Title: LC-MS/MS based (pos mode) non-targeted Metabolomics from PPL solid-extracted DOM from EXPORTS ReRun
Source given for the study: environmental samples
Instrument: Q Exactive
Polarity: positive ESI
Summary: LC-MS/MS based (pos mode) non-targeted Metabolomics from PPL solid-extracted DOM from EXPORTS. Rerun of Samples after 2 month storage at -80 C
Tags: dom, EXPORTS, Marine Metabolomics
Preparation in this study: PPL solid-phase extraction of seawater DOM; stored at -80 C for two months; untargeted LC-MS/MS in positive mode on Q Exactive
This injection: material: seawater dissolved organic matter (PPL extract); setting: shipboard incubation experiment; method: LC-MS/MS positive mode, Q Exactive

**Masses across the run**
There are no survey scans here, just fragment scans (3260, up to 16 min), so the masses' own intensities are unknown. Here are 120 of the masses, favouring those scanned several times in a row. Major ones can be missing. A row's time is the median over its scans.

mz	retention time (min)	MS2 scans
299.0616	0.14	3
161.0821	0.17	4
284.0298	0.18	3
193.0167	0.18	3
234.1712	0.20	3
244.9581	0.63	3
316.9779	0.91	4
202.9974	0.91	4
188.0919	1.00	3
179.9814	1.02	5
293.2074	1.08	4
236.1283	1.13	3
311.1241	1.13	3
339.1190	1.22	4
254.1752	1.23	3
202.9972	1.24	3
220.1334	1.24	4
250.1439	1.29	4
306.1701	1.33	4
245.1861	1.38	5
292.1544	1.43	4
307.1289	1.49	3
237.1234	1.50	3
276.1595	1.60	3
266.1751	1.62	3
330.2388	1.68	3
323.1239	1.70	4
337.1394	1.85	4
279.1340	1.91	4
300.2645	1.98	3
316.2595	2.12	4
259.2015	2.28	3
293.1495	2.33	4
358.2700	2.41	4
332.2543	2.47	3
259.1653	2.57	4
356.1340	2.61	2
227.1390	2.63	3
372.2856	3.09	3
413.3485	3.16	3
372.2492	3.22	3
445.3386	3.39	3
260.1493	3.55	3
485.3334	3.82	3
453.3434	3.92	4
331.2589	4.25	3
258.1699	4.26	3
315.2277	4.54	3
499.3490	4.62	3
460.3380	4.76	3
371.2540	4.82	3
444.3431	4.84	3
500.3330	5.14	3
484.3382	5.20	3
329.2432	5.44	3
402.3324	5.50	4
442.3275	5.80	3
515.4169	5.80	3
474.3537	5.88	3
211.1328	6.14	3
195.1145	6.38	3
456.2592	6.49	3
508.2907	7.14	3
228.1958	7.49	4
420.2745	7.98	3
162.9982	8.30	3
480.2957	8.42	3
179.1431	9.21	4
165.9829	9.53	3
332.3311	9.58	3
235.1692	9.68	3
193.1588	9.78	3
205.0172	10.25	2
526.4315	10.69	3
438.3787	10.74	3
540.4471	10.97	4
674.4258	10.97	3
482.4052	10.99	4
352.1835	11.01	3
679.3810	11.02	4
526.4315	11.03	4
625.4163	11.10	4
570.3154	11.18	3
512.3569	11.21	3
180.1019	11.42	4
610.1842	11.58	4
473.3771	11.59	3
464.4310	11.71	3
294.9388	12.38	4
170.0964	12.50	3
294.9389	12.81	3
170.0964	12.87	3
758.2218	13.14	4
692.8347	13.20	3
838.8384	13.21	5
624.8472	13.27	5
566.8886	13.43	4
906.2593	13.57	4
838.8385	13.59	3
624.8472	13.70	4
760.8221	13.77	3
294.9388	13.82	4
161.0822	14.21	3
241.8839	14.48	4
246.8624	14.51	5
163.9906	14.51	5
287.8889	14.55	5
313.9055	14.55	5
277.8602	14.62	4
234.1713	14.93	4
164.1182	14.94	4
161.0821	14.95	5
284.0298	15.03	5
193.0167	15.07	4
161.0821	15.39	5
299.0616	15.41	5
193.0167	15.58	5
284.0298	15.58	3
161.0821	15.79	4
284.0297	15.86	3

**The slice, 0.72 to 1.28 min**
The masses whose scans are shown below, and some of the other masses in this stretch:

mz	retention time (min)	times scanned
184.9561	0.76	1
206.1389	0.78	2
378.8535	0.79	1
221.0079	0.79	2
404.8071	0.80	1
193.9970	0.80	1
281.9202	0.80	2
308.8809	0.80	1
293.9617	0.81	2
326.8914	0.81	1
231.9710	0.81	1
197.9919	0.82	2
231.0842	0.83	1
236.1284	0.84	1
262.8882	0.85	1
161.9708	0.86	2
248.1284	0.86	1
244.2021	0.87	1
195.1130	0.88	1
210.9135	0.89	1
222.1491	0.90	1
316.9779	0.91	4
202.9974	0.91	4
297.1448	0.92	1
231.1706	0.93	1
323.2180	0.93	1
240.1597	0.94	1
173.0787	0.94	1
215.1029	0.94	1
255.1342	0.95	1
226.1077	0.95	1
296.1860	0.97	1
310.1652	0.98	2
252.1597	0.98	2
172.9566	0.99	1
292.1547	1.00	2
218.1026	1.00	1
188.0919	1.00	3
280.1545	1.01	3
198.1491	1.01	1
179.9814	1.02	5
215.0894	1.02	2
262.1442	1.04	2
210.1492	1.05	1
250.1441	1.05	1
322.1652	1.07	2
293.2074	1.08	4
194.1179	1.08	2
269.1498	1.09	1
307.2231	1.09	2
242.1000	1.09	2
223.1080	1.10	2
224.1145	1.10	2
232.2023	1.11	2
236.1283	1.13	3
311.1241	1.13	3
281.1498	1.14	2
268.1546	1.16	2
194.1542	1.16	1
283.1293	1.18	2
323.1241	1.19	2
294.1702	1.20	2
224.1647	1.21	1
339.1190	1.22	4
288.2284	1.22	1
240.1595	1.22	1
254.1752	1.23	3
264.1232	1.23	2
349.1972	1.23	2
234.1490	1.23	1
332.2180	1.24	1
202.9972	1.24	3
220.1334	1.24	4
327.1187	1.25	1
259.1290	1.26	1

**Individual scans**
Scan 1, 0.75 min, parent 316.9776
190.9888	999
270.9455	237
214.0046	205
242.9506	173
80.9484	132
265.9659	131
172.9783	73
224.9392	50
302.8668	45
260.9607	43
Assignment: Likely inorganic or metal-containing ion.

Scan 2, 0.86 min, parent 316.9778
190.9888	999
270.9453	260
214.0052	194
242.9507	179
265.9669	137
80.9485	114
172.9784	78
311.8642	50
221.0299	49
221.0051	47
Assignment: Likely inorganic or metal-containing ion.

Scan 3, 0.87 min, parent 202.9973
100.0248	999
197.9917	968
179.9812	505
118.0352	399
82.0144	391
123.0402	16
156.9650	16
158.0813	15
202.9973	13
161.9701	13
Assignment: Probably not a sample metabolite as such: magnesium adduct ion, MgC4H7N2O4S+.

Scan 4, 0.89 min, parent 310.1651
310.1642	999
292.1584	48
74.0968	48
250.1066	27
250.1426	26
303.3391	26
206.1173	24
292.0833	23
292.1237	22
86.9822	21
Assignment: Ion formula probably C16H24NO5+. A better scan would help confirm this.

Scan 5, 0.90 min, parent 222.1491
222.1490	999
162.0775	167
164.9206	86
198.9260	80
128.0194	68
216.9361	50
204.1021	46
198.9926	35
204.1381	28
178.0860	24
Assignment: Ion formula probably C13H20NO2+. Another ion of the same compound would help confirm this.

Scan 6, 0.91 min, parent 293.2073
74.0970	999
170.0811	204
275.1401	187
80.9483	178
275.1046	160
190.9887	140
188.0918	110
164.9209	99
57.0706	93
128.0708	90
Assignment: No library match. No confident formula. Fragments with one fitting formula: 74.0970 C4H12N+.

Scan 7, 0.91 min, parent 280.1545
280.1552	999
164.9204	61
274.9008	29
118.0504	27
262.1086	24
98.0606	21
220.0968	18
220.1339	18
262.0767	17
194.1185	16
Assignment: Ion formula probably C15H22NO4+.
Fragment ions:
m/z 280.1552 C15H22NO4+ precursor
m/z 220.1339 C13H18NO2+ (loss of C2H4O2)
m/z 220.0968 C12H14NO3+ (loss of C3H8O)
m/z 194.1185 C11H16NO2+ (loss of C4H6O2)
m/z 118.0504 C4H8NO3+
m/z 98.0606 C5H8NO+

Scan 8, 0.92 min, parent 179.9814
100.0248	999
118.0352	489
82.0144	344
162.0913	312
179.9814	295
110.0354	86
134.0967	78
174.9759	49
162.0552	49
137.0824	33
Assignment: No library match. No confident formula. Neutral losses: SO3 to 100.0248.

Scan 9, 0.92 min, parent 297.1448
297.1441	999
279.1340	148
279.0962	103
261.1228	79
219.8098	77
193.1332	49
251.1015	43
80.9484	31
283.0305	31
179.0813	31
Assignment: Ion formula probably C14H21N2O5+. A better scan would help confirm this.

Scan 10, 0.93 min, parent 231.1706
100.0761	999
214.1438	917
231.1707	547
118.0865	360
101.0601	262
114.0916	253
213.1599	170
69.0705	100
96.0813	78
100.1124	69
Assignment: Tentatively 5-(6-aminohexanoylamino)pentanoic acid, NCCCCCC(=O)NCCCCC(=O)O or a related isomer (C11H22N2O3, [M+H]+). Likely class: Fatty Acyls.
Ranked candidates for C11H22N2O3 [M+H]+:
5-(6-aminohexanoylamino)pentanoic acid, NCCCCCC(=O)NCCCCC(=O)O 0.38
other 0.62
Fragment ions:
m/z 231.1707 C11H23N2O3+ precursor
m/z 214.1438 C11H20NO3+ (loss of NH3)
m/z 213.1599 C11H21N2O2+ (loss of H2O)
m/z 118.0865 C5H12NO2+
m/z 114.0916 C6H12NO+
m/z 101.0601 C5H9O2+
m/z 100.1124 C6H14N+
m/z 100.0761 C5H10NO+
m/z 96.0813 C6H10N+
m/z 69.0705 C5H9+

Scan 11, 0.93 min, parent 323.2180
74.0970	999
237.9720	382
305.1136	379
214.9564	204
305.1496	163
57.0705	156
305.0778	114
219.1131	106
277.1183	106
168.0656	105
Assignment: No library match. No confident formula. Fragments with one fitting formula: 74.0970 C4H12N+, 57.0705 C4H9+.

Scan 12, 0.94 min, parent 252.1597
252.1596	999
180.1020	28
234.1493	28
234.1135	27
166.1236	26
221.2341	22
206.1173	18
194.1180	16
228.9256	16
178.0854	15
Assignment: Ion formula probably C14H22NO3+.

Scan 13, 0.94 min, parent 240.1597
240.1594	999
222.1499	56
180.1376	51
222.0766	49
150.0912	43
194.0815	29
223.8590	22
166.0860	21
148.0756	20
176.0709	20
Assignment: The ion is C13H22NO3+.
Fragment ions:
m/z 240.1594 C13H22NO3+ precursor
m/z 222.1499 C13H20NO2+ (loss of H2O)
m/z 166.0860 C9H12NO2+ (loss of C4H10O)
m/z 150.0912 C9H12NO+ (loss of C4H10O2)

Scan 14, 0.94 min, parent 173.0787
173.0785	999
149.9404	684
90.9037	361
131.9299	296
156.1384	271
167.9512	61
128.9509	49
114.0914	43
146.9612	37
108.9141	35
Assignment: Ion formula probably C6H14NaO4+. Much of the strong signal is not assigned to this ion.

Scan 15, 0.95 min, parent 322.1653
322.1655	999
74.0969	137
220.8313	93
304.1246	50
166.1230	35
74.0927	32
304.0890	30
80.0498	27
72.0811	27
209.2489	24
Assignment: Ion formula probably C17H24NO5+. A better scan would help confirm this.
Fragment ions:
m/z 322.1655 C17H24NO5+ precursor
m/z 166.1230 C10H16NO+
m/z 80.0498 C5H6N+
m/z 74.0969 C4H12N+
m/z 72.0811 C4H10N+

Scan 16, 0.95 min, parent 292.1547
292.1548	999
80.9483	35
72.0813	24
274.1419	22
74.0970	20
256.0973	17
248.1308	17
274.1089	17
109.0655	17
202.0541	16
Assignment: The ion is C16H22NO4+. A better scan would help confirm this.

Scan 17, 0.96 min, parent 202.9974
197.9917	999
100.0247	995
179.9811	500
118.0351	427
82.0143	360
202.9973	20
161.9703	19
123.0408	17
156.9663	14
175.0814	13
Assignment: Probably not a sample metabolite as such: magnesium adduct ion, MgC4H7N2O4S+.

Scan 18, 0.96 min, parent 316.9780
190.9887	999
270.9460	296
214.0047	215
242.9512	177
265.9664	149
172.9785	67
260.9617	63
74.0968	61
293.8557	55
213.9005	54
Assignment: Likely inorganic or metal-containing ion.

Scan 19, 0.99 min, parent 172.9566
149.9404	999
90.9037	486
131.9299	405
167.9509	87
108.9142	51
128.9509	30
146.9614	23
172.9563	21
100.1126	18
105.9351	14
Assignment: Likely inorganic or metal-containing ion.

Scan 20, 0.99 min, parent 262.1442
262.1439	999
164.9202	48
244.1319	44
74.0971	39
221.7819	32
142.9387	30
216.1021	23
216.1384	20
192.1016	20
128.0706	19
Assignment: Ion formula probably C15H20NO3+.

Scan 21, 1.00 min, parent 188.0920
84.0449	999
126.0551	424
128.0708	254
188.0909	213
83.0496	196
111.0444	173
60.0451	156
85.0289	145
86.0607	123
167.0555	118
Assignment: The ion is C8H14NO4+. Likely class: Organooxygen compounds.
Fragment ions:
m/z 188.0909 C8H14NO4+ precursor
m/z 128.0708 C6H10NO2+ (loss of C2H4O2)
m/z 126.0551 C6H8NO2+ (loss of C2H6O2)
m/z 111.0444 C6H7O2+ (loss of C2H7NO2)
m/z 86.0607 C4H8NO+
m/z 85.0289 C4H5O2+
m/z 84.0449 C4H6NO+
m/z 83.0496 C5H7O+
m/z 60.0451 C2H6NO+

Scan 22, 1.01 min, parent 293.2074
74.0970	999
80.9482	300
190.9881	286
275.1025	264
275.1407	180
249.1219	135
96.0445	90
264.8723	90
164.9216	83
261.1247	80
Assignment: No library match. No confident formula. Fragments with one fitting formula: 74.0970 C4H12N+.

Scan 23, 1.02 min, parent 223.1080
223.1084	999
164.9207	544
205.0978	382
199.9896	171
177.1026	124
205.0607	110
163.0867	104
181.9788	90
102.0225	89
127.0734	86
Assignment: Ion formula probably C11H15N2O3+.

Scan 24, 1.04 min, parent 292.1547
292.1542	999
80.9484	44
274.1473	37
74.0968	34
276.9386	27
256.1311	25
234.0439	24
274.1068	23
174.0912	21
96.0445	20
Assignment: The ion is C16H22NO4+. A better scan would help confirm this.

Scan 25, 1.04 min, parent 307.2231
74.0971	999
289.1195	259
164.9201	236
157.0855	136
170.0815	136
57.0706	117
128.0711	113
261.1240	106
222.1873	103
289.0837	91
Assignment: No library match. No confident formula. Fragments with one fitting formula: 74.0971 C4H12N+.

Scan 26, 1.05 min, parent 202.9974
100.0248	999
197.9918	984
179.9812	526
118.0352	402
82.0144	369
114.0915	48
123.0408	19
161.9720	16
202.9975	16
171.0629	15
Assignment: Probably not a sample metabolite as such: magnesium adduct ion, MgC4H7N2O4S+.

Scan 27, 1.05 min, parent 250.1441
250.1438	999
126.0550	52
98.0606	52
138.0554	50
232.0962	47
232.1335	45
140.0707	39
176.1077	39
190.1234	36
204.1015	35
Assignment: The ion is C14H20NO3+.
Fragment ions:
m/z 250.1438 C14H20NO3+ precursor
m/z 232.1335 C14H18NO2+ (loss of H2O)
m/z 204.1015 C12H14NO2+ (loss of C2H6O)
m/z 190.1234 C12H16NO+ (loss of C2H4O2)
m/z 176.1077 C11H14NO+ (loss of C3H6O2)
m/z 140.0707 C7H10NO2+
m/z 138.0554 C7H8NO2+
m/z 126.0550 C6H8NO2+
m/z 98.0606 C5H8NO+

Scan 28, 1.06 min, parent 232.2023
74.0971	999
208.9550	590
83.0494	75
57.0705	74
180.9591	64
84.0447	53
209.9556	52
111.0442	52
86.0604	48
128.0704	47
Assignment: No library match. No confident formula. Fragments with one fitting formula: 74.0971 C4H12N+, 57.0705 C4H9+.

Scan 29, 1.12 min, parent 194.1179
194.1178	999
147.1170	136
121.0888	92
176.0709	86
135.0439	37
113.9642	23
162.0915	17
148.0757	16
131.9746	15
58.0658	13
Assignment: The ion is C11H16NO2+.

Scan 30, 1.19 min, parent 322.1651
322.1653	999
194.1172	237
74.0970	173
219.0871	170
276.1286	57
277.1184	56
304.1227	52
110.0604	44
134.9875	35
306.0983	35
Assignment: Ion formula probably C17H24NO5+. A better scan would help confirm this.
Fragment ions:
m/z 322.1653 C17H24NO5+ precursor
m/z 194.1172 C11H16NO2+
m/z 110.0604 C6H8NO+
m/z 74.0970 C4H12N+

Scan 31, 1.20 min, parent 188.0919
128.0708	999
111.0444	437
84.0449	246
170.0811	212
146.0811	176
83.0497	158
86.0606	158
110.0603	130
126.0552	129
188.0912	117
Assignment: The ion is C8H14NO4+. Likely class: Organooxygen compounds.
Fragment ions:
m/z 188.0912 C8H14NO4+ precursor
m/z 170.0811 C8H12NO3+ (loss of H2O)
m/z 146.0811 C6H12NO3+ (loss of C2H2O)
m/z 128.0708 C6H10NO2+ (loss of C2H4O2)
m/z 126.0552 C6H8NO2+ (loss of C2H6O2)
m/z 111.0444 C6H7O2+ (loss of C2H7NO2)
m/z 110.0603 C6H8NO+ (loss of C2H6O3)
m/z 86.0606 C4H8NO+
m/z 84.0449 C4H6NO+
m/z 83.0497 C5H7O+

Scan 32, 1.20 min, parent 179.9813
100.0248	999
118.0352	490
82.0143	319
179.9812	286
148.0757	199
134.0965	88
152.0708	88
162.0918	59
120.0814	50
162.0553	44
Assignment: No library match. No confident formula. Neutral losses: SO3 to 100.0248.

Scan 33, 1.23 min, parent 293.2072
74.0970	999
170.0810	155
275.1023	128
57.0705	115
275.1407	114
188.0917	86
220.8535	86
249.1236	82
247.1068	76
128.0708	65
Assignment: Ion formula probably C13H29N2O5+. Another ion of the same compound would help confirm this.
Fragment ions:
m/z 128.0708 C6H10NO2+
m/z 74.0970 C4H12N+
m/z 57.0705 C4H9+

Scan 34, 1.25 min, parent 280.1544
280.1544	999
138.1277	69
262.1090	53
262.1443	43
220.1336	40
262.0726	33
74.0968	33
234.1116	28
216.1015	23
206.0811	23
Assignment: The ion is C15H22NO4+.
Fragment ions:
m/z 280.1544 C15H22NO4+ precursor
m/z 262.1443 C15H20NO3+ (loss of H2O)
m/z 220.1336 C13H18NO2+ (loss of C2H4O2)
m/z 216.1015 C13H14NO2+
m/z 206.0811 C11H12NO3+ (loss of C4H10O)
m/z 138.1277 C9H16N+
m/z 74.0968 C4H12N+

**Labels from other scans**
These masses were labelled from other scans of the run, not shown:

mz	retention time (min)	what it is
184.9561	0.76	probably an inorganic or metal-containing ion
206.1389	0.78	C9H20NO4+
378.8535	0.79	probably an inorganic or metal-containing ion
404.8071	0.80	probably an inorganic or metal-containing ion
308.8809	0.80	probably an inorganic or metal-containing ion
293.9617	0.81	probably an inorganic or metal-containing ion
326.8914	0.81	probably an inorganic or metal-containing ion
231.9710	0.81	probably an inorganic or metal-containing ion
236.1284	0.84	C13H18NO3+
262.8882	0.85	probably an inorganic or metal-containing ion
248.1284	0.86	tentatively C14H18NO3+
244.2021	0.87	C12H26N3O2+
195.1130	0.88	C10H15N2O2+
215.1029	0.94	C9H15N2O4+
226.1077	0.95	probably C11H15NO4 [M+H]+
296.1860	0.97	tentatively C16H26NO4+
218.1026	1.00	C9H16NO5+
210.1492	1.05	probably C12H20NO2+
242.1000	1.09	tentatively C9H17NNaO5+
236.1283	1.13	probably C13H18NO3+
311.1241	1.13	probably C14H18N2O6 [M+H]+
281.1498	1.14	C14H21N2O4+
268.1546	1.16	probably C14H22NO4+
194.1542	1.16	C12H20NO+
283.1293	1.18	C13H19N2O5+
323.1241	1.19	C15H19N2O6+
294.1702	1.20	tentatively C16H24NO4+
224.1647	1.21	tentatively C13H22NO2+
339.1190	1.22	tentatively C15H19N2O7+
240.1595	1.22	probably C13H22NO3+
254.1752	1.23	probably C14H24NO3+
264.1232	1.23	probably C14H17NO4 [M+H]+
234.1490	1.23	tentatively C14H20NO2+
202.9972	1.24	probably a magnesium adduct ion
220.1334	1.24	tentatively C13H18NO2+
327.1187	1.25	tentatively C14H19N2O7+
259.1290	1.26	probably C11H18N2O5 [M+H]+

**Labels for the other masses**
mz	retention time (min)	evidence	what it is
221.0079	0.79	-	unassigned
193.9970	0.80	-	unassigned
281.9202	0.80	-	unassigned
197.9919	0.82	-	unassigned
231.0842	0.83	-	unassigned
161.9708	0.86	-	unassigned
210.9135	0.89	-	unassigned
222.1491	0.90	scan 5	tentatively C13H20NO2+
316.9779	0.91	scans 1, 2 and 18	probably an inorganic or metal-containing ion
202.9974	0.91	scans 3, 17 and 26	probably a magnesium adduct ion
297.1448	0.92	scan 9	tentatively C14H21N2O5+
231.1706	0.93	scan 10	tentatively 5-(6-aminohexanoylamino)pentanoic acid or an isomer, C11H22N2O3 [M+H]+, usually a lab contaminant
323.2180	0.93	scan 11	unassigned
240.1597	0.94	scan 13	C13H22NO3+
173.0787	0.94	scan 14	tentatively C6H14NaO4+ (the spectrum may be mixed)
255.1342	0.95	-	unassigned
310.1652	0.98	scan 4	tentatively C16H24NO5+
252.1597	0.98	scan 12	tentatively C14H22NO3+
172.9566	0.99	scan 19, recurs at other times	probably an inorganic or metal-containing ion (perhaps background, or a peak's tail)
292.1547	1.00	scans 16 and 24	probably C16H22NO4+
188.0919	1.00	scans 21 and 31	C8H14NO4+
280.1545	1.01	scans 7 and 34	tentatively C15H22NO4+
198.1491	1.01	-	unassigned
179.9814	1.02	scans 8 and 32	unassigned
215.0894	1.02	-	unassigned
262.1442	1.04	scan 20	tentatively C15H20NO3+
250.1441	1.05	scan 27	C14H20NO3+
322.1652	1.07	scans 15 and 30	tentatively C17H24NO5+
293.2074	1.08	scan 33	tentatively C13H29N2O5+
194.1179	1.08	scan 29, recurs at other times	probably C11H16NO2+ (perhaps background, or a peak's tail)
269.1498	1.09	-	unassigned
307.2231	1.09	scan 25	unassigned
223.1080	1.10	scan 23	tentatively C11H15N2O3+
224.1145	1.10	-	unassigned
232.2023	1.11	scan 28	unassigned
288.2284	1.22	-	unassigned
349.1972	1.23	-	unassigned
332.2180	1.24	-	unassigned